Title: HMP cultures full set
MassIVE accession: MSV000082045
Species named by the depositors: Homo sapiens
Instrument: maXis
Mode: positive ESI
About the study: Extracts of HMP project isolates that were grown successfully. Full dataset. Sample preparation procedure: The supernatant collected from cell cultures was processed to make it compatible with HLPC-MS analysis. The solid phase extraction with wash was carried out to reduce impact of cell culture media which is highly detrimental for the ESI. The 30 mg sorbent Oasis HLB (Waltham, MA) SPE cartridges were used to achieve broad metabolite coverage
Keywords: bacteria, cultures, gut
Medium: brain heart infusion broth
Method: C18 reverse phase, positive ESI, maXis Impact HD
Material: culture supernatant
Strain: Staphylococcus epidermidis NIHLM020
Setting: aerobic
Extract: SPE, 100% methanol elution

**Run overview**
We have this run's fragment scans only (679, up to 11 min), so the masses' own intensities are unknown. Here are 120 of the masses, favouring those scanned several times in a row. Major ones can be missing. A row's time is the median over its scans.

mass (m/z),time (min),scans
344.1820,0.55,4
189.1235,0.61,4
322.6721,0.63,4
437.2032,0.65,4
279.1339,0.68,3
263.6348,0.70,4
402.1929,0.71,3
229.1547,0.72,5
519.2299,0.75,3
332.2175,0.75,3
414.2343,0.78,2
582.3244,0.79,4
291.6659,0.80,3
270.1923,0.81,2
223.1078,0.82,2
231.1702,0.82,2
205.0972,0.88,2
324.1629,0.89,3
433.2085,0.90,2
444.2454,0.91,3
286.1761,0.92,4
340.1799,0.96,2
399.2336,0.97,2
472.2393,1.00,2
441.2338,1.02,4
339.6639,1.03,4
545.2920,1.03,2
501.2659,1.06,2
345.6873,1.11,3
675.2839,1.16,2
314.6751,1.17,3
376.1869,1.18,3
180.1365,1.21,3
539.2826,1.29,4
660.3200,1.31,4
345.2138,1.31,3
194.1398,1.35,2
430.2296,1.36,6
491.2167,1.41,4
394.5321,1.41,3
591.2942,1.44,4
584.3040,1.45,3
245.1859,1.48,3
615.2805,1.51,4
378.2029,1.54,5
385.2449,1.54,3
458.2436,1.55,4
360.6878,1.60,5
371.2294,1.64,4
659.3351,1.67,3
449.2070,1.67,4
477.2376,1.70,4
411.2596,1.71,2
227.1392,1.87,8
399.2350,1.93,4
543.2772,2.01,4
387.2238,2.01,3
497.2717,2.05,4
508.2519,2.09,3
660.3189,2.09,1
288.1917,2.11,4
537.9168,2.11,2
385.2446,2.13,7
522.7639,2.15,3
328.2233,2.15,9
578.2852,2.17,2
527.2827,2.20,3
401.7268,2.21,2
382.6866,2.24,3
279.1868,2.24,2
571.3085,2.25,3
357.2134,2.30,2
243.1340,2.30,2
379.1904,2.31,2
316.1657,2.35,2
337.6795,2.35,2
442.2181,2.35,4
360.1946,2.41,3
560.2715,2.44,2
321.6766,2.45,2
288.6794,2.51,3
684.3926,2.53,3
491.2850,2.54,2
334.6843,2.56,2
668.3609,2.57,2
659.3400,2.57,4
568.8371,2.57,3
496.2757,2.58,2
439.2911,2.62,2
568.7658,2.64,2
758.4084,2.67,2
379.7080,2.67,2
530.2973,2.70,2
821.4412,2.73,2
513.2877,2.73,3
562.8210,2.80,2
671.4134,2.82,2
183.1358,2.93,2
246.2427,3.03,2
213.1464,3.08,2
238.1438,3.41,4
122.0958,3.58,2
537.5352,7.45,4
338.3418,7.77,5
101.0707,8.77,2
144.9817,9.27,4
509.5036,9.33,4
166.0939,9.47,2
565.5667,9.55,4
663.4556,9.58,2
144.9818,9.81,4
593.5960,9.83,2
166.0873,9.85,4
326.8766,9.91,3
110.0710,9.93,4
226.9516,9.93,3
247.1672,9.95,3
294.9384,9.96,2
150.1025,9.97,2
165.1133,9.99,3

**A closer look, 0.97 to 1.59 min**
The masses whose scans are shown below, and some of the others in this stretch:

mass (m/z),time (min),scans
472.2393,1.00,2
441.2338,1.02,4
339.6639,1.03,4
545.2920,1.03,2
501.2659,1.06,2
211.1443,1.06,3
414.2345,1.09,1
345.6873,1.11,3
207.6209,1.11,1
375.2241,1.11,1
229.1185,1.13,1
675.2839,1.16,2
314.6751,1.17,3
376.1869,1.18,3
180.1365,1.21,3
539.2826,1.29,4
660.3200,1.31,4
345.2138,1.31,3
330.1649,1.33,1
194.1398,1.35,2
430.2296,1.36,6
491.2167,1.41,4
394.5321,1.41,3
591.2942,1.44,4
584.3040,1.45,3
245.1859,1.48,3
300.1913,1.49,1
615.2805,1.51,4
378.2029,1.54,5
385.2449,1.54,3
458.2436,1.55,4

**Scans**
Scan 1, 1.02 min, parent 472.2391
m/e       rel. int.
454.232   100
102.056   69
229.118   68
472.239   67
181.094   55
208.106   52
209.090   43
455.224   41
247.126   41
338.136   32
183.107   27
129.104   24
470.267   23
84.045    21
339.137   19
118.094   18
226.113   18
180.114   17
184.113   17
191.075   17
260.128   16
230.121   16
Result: Best ion formula, uncertain: C20H34N5O8+.
Assigned peaks:
- m/z 102.056 C4H8NO2+
- m/z 180.114 C11H16O2+•
- m/z 183.107 C4H15N4O4+
- m/z 208.106 C10H14N3O2+
- m/z 226.113 C5H16N5O5+
- m/z 229.118 C10H17N2O4+
- m/z 260.128 C15H18NO3+
- m/z 472.239 C20H34N5O8+ (precursor)
Structure candidates for C20H33N5O8 [M+H]+, most likely first:
- CC(C)C(NC(=O)C(CCC(=O)O)NC(=O)C(CCC(N)=O)NC(=O)C1CCCN1)C(=O)O (in silico), p=0.07
- CC(C)CC1NC(=O)C(C)NC(=O)C(C)NC(=O)C(C(C)O)NC(=O)C(CC(=O)O)NC1=O, p=0.04
- NC(=O)CCC(NC(=O)C1CCCN1)C(=O)NC(CCCCNC(=O)CCC(=O)O)C(=O)O (in silico), p=0.03
- other, p=0.86

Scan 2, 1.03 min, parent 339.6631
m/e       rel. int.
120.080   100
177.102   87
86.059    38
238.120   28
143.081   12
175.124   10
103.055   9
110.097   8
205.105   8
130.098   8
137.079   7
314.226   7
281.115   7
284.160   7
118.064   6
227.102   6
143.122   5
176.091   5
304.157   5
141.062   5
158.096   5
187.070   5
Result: By mass alone: 120.080 C8H10N+, 110.097 C7H12N+, 86.059 C4H8NO+. Often a marker: 120.080 (phenylalanine immonium); isomers are possible.

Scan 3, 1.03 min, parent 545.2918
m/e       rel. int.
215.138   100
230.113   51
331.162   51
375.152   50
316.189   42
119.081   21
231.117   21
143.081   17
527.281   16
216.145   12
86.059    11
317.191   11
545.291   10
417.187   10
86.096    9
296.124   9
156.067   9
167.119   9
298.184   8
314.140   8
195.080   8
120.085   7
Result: C23H41N6O9+; most likely C23H40N6O9 as [M+H]+. No structure assigned.
Assigned peaks:
- m/z 86.059 C4H8NO+
- m/z 86.096 C5H12N+
- m/z 119.081 C4H11N2O2+
- m/z 143.081 C6H11N2O2+
- m/z 195.080 C14H11O+
- m/z 215.138 C10H19N2O3+
- m/z 216.145 C8H18N5O2+
- m/z 230.113 C9H16N3O4+
- m/z 296.124 C13H18N3O5+
- m/z 316.189 C19H26NO3+
- m/z 375.152 C14H23N4O8+
- m/z 417.187 C18H29N2O9+
- m/z 527.281 C23H39N6O8+
- m/z 545.291 C23H41N6O9+ (precursor)

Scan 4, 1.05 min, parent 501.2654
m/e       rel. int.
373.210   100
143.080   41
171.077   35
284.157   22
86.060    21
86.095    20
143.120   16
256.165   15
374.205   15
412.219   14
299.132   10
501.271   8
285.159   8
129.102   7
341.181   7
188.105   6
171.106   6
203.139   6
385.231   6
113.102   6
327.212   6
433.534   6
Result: C21H37N6O8+; most likely C21H36N6O8 as [M+H]+. No structure assigned.
Assigned peaks:
- m/z 86.060 C4H8NO+
- m/z 86.095 C5H12N+
- m/z 129.102 C6H13N2O+
- m/z 171.077 C10H9N3+•
- m/z 188.105 C12H14NO+
- m/z 203.139 C9H19N2O3+
- m/z 256.165 C12H22N3O3+
- m/z 341.181 C15H25N4O5+
- m/z 412.219 C18H30N5O6+
- m/z 501.271 C21H37N6O8+ (precursor)

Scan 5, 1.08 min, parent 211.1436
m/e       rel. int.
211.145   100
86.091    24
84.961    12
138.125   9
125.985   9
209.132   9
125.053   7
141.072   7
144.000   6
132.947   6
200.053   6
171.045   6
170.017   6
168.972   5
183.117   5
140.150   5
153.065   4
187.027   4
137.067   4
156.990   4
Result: Composition C11H19N2O2+; not identified further. This scan alone may not settle the call.

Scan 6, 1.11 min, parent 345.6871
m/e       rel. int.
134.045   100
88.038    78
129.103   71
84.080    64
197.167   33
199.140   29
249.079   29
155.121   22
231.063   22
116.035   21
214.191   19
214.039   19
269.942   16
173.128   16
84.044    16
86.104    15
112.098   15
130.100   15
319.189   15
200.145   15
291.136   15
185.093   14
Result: By mass alone: 88.038 C3H6NO2+, 84.080 C5H10N+, 84.044 C4H6NO+. Often a marker: 84.080 (lysine or pipecolate immonium), 84.044 (glutamate or glutamine fragment); isomers are possible.

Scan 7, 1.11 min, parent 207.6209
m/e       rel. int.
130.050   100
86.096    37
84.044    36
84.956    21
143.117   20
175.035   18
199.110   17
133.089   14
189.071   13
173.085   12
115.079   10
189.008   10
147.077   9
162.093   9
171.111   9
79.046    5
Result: Unassigned.

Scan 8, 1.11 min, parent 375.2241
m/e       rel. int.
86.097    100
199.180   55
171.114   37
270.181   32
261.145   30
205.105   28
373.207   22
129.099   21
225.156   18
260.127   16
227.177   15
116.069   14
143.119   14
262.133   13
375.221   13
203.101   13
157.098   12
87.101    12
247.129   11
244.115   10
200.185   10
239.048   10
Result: Best ion formula, uncertain: C16H31N4O6+.
Assigned peaks:
- m/z 86.097 C5H12N+
- m/z 143.119 C7H15N2O+
- m/z 157.098 C7H13N2O2+
- m/z 171.114 C8H15N2O2+
- m/z 199.180 C11H23N2O+
- m/z 203.101 C8H15N2O4+
- m/z 225.156 C7H21N4O4+
- m/z 244.115 C9H16N4O4+•
- m/z 247.129 C10H19N2O5+
- m/z 260.127 C15H18NO3+
- m/z 261.145 C11H21N2O5+
- m/z 270.181 C13H24N3O3+
- m/z 375.221 C16H31N4O6+ (precursor)

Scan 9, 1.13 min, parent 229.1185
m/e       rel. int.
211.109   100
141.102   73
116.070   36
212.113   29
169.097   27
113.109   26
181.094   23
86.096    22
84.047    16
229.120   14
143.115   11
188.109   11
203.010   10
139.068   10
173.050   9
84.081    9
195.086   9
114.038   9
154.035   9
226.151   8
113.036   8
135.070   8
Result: C10H17N2O4+; most likely C10H16N2O4 as [M+H]+. No structure assigned. This scan alone may not settle the call.
Assigned peaks:
- m/z 84.081 C5H10N+
- m/z 86.096 C5H12N+
- m/z 116.070 C5H10NO2+
- m/z 141.102 C7H13N2O+
- m/z 169.097 C8H13N2O2+
- m/z 211.109 C10H15N2O3+
- m/z 229.120 C10H17N2O4+ (precursor)
Structure candidates for C10H16N2O4 [M+H]+, most likely first:
- CC(C)CC1NC(=O)C(CC(=O)O)NC1=O, p=0.18
- other, p=0.82

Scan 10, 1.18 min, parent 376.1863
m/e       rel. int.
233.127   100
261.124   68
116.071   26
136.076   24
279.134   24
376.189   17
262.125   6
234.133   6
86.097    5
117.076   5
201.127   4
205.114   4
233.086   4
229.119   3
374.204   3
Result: Likely Pro-Tyr-Pro, O=C(NC(Cc1ccc(O)cc1)C(=O)N1CCCC1C(=O)O)C1CCCN1 or a close isomer (C19H25N3O5, [M+H]+).
Assigned peaks:
- m/z 86.097 C5H12N+
- m/z 116.071 C5H10NO2+
- m/z 136.076 C8H10NO+
- m/z 201.127 C14H17O+
- m/z 233.127 C13H17N2O2+
- m/z 261.124 C14H17N2O3+
- m/z 279.134 C14H19N2O4+
- m/z 376.189 C19H26N3O5+ (precursor)

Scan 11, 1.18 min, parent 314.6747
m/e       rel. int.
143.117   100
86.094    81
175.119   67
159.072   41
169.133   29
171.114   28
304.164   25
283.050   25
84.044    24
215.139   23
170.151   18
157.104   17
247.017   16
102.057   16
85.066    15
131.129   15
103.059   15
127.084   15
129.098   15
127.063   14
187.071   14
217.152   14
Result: By mass alone: 85.066 C5H9O+, 84.044 C4H6NO+. Often a marker: 84.044 (glutamate or glutamine fragment); isomers are possible.

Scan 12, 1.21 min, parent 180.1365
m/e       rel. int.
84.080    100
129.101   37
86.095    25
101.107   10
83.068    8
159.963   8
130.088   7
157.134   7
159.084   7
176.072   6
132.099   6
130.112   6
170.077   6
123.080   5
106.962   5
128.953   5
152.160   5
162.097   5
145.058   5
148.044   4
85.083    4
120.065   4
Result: By mass alone: 86.095 C5H12N+, 84.080 C5H10N+. Often a marker: 86.095 (leucine or isoleucine immonium), 84.080 (lysine or pipecolate immonium); isomers are possible.

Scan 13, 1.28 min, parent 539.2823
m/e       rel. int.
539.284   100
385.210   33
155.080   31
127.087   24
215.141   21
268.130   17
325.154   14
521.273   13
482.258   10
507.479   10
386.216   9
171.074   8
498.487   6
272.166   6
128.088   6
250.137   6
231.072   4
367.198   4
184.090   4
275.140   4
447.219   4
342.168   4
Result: C24H39N6O8+; most likely C24H38N6O8 as [M+H]+. No structure assigned. This scan alone may not settle the call.
Assigned peaks:
- m/z 127.087 C6H11N2O+
- m/z 155.080 C7H11N2O2+
- m/z 171.074 C5H9N5O2+•
- m/z 215.141 C13H17N3+•
- m/z 231.072 C7H11N4O5+
- m/z 275.140 C15H19N2O3+
- m/z 342.168 C20H24NO4+
- m/z 447.219 C17H31N6O8+
- m/z 482.258 C22H36N5O7+
- m/z 521.273 C24H37N6O7+
- m/z 539.284 C24H39N6O8+ (precursor)
Structure candidates for C24H38N6O8 [M+H]+, most likely first:
- CC(C)C(NC(=O)C1CCCN1C(=O)CNC(=O)C1CC(O)CN1C(=O)C1CCCN1C(=O)CN)C(=O)O (in silico), p=0.18
- other, p=0.82

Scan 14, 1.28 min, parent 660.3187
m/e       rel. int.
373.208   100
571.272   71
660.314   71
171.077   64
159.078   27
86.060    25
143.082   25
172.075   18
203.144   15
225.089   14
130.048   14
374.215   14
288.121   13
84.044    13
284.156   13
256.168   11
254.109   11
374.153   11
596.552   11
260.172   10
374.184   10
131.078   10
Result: C27H46N7O12+; most likely C27H45N7O12 as [M+H]+. No structure assigned.
Assigned peaks:
- m/z 84.044 C4H6NO+
- m/z 86.060 C4H8NO+
- m/z 143.082 C6H11N2O2+
- m/z 159.078 C9H9N3+•
- m/z 171.077 C7H11N2O3+
- m/z 172.075 C11H10NO+
- m/z 254.109 C6H16N5O6+
- m/z 256.168 C17H22NO+
- m/z 260.172 C10H22N5O3+
- m/z 284.156 C8H22N5O6+
- m/z 374.184 C11H28N5O9+
- m/z 571.272 C24H39N6O10+
- m/z 660.314 C27H46N7O12+ (precursor)

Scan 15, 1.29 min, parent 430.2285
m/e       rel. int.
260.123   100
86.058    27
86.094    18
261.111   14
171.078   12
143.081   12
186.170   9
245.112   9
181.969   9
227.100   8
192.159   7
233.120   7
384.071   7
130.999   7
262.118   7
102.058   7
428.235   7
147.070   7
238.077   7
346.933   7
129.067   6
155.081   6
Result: C18H32N5O7+; most likely C18H31N5O7 as [M+H]+. No structure assigned. Class: Carboxylic acids and derivatives. This scan alone may not settle the call.
Assigned peaks:
- m/z 143.081 C6H11N2O2+
- m/z 155.081 C7H11N2O2+
- m/z 171.078 C10H9N3+•
- m/z 186.170 C8H20N5+
- m/z 192.159 C9H22NO3+
- m/z 238.077 C5H12N5O6+
- m/z 245.112 C10H17N2O5+
- m/z 260.123 C10H18N3O5+
- m/z 261.111 C15H17O4+
Structure candidates for C18H31N5O7 [M+H]+, most likely first:
- CC(C)CC(NC(=O)CN)C(=O)N1CC(O)CC1C(=O)NCC(=O)NC(C)C(=O)O (in silico), p=0.08
- CCC(C)C(NC(=O)CN)C(=O)N1CC(O)CC1C(=O)NCC(=O)NC(C)C(=O)O (in silico), p=0.03
- other, p=0.89

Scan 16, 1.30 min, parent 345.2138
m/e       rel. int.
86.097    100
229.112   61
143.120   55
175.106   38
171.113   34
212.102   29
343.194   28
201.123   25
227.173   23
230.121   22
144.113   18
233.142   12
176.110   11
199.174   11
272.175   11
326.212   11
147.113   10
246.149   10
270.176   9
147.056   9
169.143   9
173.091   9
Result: Best ion formula, uncertain: C15H29N4O5+. This scan alone may not settle the call.
Assigned peaks:
- m/z 86.097 C5H12N+
- m/z 144.113 C6H14N3O+
- m/z 147.056 C8H7N2O+
- m/z 147.113 C6H15N2O2+
- m/z 171.113 C8H15N2O2+
- m/z 173.091 C7H13N2O3+
- m/z 175.106 C7H15N2O3+
- m/z 201.123 C9H17N2O3+
- m/z 212.102 C9H14N3O3+
- m/z 233.142 C14H19NO2+•

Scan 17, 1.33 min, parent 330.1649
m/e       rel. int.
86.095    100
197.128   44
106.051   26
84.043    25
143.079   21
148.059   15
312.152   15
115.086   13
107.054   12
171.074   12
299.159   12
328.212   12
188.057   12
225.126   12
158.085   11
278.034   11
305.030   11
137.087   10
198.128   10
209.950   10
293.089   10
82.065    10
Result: Best ion formula, uncertain: C14H24N3O6+.
Assigned peaks:
- m/z 82.065 C5H8N+
- m/z 84.043 C4H6NO+
- m/z 86.095 C5H12N+
- m/z 106.051 C6H6N2+•
- m/z 115.086 C5H11N2O+
- m/z 148.059 C5H10NO4+
- m/z 197.128 C10H17N2O2+
- m/z 312.152 C14H22N3O5+

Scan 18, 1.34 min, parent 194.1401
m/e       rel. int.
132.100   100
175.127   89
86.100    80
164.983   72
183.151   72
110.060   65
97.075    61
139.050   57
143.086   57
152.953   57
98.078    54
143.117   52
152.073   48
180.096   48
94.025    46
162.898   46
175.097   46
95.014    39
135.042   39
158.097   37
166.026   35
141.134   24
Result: Best ion formula, uncertain: C8H20NO4+. This scan alone may not settle the call. Much of the strong signal is not assigned to this ion.

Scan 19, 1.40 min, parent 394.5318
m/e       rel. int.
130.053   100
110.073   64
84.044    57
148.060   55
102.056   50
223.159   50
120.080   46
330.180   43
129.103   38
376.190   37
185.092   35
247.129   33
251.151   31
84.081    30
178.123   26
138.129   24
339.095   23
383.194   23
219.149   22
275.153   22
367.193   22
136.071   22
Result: By mass alone: 129.103 C6H13N2O+, 120.080 C8H10N+, 84.081 C5H10N+, 84.044 C4H6NO+. Often a marker: 120.080 (phenylalanine immonium), 84.081 (lysine or pipecolate immonium), 84.044 (glutamate or glutamine fragment); isomers are possible.

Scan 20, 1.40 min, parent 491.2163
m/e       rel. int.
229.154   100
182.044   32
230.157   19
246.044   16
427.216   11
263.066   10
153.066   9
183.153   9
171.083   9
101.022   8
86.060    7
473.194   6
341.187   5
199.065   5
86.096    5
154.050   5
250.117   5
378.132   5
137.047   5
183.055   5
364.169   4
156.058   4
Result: C20H35N4O8S+; most likely C20H34N4O8S as [M+H]+. No structure assigned. This scan alone may not settle the call.
Assigned peaks:
- m/z 86.060 C4H8NO+
- m/z 86.096 C5H12N+
- m/z 153.066 C7H9N2O2+
- m/z 154.050 C7H8NO3+
- m/z 156.058 C6H10N3S+
- m/z 171.083 C9H15OS+
- m/z 182.044 C8H8NO4+
- m/z 199.065 C7H11N4OS+
- m/z 229.154 C11H21N2O3+
- m/z 246.044 C9H12NO5S+
- m/z 250.117 C12H16N3O3+
- m/z 378.132 C14H24N3O7S+
- m/z 427.216 C19H31N4O7+

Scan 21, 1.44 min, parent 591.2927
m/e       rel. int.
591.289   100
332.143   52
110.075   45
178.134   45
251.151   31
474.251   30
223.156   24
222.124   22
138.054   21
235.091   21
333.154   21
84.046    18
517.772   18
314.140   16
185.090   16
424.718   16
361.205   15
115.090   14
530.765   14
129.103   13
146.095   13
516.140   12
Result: By mass alone: 129.103 C6H13N2O+.

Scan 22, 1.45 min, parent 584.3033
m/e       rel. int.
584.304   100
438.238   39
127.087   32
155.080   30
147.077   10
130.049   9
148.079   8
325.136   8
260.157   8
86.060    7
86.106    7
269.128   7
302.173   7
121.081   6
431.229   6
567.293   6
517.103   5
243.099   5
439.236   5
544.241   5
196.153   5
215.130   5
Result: C25H42N7O9+; most likely C25H41N7O9 as [M+H]+. No structure assigned. This scan alone may not settle the call.
Assigned peaks:
- m/z 86.060 C4H8NO+
- m/z 127.087 C6H11N2O+
- m/z 130.049 C5H8NO3+
- m/z 147.077 C5H11N2O3+
- m/z 155.080 C7H11N2O2+
- m/z 269.128 C16H17N2O2+
- m/z 584.304 C25H42N7O9+ (precursor)

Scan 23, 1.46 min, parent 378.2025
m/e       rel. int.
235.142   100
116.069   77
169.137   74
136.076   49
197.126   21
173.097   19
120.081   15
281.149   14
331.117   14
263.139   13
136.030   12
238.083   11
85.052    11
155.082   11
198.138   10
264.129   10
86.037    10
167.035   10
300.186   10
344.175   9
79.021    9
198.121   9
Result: C19H28N3O5+; most likely C19H27N3O5 as [M+H]+. No structure assigned.
Assigned peaks:
- m/z 116.069 C5H10NO2+
- m/z 120.081 C8H10N+
- m/z 136.076 C8H10NO+
- m/z 235.142 C13H19N2O2+
- m/z 263.139 C14H19N2O3+
- m/z 281.149 C14H21N2O4+
Structure candidates for C19H27N3O5 [M+H]+, most likely first:
- Val-Tyr-Pro, CC(C)C(N)C(=O)NC(Cc1ccc(O)cc1)C(=O)N1CCCC1C(=O)O, p=0.20
- Tyr-Val-Pro, CC(C)C(NC(=O)C(N)Cc1ccc(O)cc1)C(=O)N1CCCC1C(=O)O, p=0.20
- other, p=0.60

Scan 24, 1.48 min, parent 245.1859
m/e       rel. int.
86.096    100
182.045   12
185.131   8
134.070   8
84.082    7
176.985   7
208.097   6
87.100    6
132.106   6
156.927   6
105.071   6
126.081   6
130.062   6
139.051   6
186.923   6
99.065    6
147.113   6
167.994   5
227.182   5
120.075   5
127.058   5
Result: [M+H]+ of C12H24N2O3; a weak lead is Leucylleucine, CC(C)CC(N)C(=O)NC(CC(C)C)C(=O)O or something close to it. Class: Carboxylic acids and derivatives.
Assigned peaks:
- m/z 84.082 C5H10N+
- m/z 86.096 C5H12N+
- m/z 147.113 C6H15N2O2+
Structure candidates for C12H24N2O3 [M+H]+, most likely first:
- Leucylleucine, CC(C)CC(N)C(=O)NC(CC(C)C)C(=O)O, p=0.16
- H-Leu-Ile-OH, CCC(C)C(NC(=O)C(N)CC(C)C)C(=O)O, p=0.06
- 2-[[(2S)-2-amino-4-methylpentanoyl]amino]hexanoic acid, CCCCC(NC(=O)C(N)CC(C)C)C(=O)O, p=0.06
- other, p=0.72

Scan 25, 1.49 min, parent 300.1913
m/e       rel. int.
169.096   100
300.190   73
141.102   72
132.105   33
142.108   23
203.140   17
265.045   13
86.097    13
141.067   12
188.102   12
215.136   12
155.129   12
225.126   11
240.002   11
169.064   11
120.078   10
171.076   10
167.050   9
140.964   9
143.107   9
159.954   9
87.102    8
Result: C14H26N3O4+; most likely C14H25N3O4 as [M+H]+. No structure assigned. This scan alone may not settle the call.
Assigned peaks:
- m/z 86.097 C5H12N+
- m/z 141.102 C7H13N2O+
- m/z 169.096 C8H13N2O2+
- m/z 171.076 C7H11N2O3+
- m/z 188.102 C7H14N3O3+
- m/z 203.140 C12H17N3+•
- m/z 300.190 C14H26N3O4+ (precursor)
Structure candidates for C14H25N3O4 [M+H]+, most likely first:
- Pro-Ala-Ile, CCC(C)C(NC(=O)C(C)NC(=O)C1CCCN1)C(=O)O, p=0.28
- other, p=0.72

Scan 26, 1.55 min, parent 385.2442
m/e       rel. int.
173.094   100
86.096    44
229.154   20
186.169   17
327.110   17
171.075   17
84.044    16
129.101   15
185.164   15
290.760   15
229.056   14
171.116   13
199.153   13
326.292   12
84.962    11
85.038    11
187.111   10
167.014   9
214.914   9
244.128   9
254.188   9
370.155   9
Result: Best ion formula, uncertain: C18H33N4O5+.
Assigned peaks:
- m/z 84.044 C4H6NO+
- m/z 85.038 C3H5N2O+
- m/z 86.096 C5H12N+
- m/z 129.101 C6H13N2O+
- m/z 171.075 C7H11N2O3+
- m/z 171.116 C13H15+
- m/z 173.094 C10H11N3+•
- m/z 185.164 C10H21N2O+
- m/z 187.111 C13H15O+
- m/z 199.153 C9H19N4O+
- m/z 229.056 C7H9N4O5+
- m/z 229.154 C11H21N2O3+
- m/z 244.128 C10H18N3O4+
Structure candidates for C18H32N4O5 [M+H]+, most likely first:
- CC(C)CC(NC(=O)C(N)C(C)C)C(=O)N1CCCC1C(=O)NCC(=O)O, p=0.08
- CCC(C)C(NC(=O)C(N)C(C)C)C(=O)N1CCCC1C(=O)NCC(=O)O (in silico), p=0.03
- CC(C)CC(N)C(=O)NC(C(=O)N1CCCC1C(=O)NCC(=O)O)C(C)C (in silico), p=0.03
- other, p=0.86

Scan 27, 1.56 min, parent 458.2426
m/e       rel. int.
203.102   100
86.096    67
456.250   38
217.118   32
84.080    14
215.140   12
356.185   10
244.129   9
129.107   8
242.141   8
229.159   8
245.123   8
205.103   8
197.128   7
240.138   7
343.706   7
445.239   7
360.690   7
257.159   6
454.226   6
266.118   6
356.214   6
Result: By mass alone: 86.096 C5H12N+, 84.080 C5H10N+. Often a marker: 86.096 (leucine or isoleucine immonium); isomers are possible.

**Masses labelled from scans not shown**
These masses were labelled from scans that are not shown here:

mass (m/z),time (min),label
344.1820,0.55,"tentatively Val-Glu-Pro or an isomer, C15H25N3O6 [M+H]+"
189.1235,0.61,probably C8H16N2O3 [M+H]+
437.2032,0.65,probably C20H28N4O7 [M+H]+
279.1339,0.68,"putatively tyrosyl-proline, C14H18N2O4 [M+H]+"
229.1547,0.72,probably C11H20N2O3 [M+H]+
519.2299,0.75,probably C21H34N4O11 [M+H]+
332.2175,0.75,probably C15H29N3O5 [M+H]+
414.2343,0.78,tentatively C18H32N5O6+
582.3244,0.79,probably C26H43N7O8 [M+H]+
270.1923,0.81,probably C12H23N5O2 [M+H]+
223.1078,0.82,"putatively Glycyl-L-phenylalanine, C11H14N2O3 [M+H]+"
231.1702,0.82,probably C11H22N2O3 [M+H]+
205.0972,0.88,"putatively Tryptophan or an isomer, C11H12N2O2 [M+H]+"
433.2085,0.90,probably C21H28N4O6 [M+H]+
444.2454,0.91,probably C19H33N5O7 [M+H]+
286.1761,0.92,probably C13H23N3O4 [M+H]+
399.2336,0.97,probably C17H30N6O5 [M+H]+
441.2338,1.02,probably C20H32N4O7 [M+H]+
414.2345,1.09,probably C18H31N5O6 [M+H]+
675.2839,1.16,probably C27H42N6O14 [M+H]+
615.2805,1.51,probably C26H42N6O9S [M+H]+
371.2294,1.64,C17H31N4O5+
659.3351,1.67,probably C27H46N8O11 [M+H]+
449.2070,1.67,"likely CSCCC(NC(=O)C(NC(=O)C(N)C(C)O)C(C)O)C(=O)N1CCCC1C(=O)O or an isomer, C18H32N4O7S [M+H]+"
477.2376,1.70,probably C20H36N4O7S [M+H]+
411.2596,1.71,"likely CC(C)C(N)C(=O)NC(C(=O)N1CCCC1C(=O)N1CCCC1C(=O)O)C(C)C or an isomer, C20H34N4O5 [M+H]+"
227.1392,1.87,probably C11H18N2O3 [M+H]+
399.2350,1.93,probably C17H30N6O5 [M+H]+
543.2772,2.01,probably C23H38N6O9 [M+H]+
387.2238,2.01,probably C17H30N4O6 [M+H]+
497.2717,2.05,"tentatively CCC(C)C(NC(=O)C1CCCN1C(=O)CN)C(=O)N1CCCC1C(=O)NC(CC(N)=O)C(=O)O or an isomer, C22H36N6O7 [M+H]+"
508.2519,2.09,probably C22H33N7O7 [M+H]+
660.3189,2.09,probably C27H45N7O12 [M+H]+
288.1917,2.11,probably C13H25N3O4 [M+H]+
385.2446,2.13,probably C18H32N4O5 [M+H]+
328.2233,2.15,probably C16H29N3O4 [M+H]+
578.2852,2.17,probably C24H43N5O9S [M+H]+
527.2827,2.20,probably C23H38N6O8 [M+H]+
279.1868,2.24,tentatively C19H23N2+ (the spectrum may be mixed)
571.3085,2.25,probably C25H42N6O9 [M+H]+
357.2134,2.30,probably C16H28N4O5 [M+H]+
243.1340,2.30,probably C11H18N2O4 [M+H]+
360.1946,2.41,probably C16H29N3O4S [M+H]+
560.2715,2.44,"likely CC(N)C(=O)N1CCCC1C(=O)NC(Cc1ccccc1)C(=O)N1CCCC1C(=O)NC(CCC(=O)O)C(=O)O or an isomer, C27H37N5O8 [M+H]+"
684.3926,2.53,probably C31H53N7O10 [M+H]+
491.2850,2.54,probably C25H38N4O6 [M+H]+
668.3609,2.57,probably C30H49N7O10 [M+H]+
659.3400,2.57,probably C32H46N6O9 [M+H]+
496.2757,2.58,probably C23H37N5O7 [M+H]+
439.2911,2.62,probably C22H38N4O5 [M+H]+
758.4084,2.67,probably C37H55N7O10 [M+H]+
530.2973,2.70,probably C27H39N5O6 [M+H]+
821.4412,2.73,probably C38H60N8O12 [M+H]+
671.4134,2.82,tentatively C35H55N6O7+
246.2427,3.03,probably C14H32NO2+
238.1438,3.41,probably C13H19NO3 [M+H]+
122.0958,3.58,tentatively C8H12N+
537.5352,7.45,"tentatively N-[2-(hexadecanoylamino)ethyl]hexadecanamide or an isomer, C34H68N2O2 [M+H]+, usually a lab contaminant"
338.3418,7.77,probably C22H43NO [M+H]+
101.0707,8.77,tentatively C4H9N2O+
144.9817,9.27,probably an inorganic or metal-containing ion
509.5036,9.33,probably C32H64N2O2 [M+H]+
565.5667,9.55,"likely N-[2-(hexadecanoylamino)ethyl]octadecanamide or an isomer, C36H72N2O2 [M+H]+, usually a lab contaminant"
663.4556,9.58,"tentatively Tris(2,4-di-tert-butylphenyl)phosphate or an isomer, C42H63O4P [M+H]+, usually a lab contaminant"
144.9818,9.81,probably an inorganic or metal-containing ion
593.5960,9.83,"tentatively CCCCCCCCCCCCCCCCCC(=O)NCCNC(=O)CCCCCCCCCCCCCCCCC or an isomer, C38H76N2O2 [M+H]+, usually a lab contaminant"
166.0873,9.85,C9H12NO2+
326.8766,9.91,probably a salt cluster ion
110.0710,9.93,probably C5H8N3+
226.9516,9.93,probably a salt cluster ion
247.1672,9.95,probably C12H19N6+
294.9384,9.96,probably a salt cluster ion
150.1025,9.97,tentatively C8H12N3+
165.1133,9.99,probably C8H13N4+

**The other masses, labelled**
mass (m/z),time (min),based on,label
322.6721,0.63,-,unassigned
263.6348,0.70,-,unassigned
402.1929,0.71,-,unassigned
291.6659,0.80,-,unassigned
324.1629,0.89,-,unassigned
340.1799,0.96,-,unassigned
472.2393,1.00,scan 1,tentatively C20H34N5O8+
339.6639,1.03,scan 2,unassigned
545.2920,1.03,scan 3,probably C23H40N6O9 [M+H]+
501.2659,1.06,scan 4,probably C21H36N6O8 [M+H]+
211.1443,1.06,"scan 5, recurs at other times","probably C11H19N2O2+ (perhaps background, or a peak's tail)"
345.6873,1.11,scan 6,unassigned
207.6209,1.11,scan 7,unassigned
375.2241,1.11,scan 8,tentatively C16H31N4O6+
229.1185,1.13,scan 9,probably C10H16N2O4 [M+H]+
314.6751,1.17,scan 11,unassigned
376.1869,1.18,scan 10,"likely Pro-Tyr-Pro or an isomer, C19H25N3O5 [M+H]+"
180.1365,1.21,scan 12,unassigned
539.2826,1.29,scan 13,probably C24H38N6O8 [M+H]+
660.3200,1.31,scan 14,probably C27H45N7O12 [M+H]+
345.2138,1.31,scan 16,tentatively C15H29N4O5+
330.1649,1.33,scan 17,tentatively C14H24N3O6+
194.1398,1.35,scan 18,tentatively C8H20NO4+ (the spectrum may be mixed)
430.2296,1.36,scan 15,probably C18H31N5O7 [M+H]+
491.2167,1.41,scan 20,probably C20H34N4O8S [M+H]+
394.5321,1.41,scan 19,unassigned
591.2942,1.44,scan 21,unassigned
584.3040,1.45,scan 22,probably C25H41N7O9 [M+H]+
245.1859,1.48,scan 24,"tentatively Leucylleucine or an isomer, C12H24N2O3 [M+H]+"
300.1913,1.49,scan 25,probably C14H25N3O4 [M+H]+
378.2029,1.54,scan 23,probably C19H27N3O5 [M+H]+
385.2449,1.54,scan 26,tentatively C18H33N4O5+
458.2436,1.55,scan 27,unassigned
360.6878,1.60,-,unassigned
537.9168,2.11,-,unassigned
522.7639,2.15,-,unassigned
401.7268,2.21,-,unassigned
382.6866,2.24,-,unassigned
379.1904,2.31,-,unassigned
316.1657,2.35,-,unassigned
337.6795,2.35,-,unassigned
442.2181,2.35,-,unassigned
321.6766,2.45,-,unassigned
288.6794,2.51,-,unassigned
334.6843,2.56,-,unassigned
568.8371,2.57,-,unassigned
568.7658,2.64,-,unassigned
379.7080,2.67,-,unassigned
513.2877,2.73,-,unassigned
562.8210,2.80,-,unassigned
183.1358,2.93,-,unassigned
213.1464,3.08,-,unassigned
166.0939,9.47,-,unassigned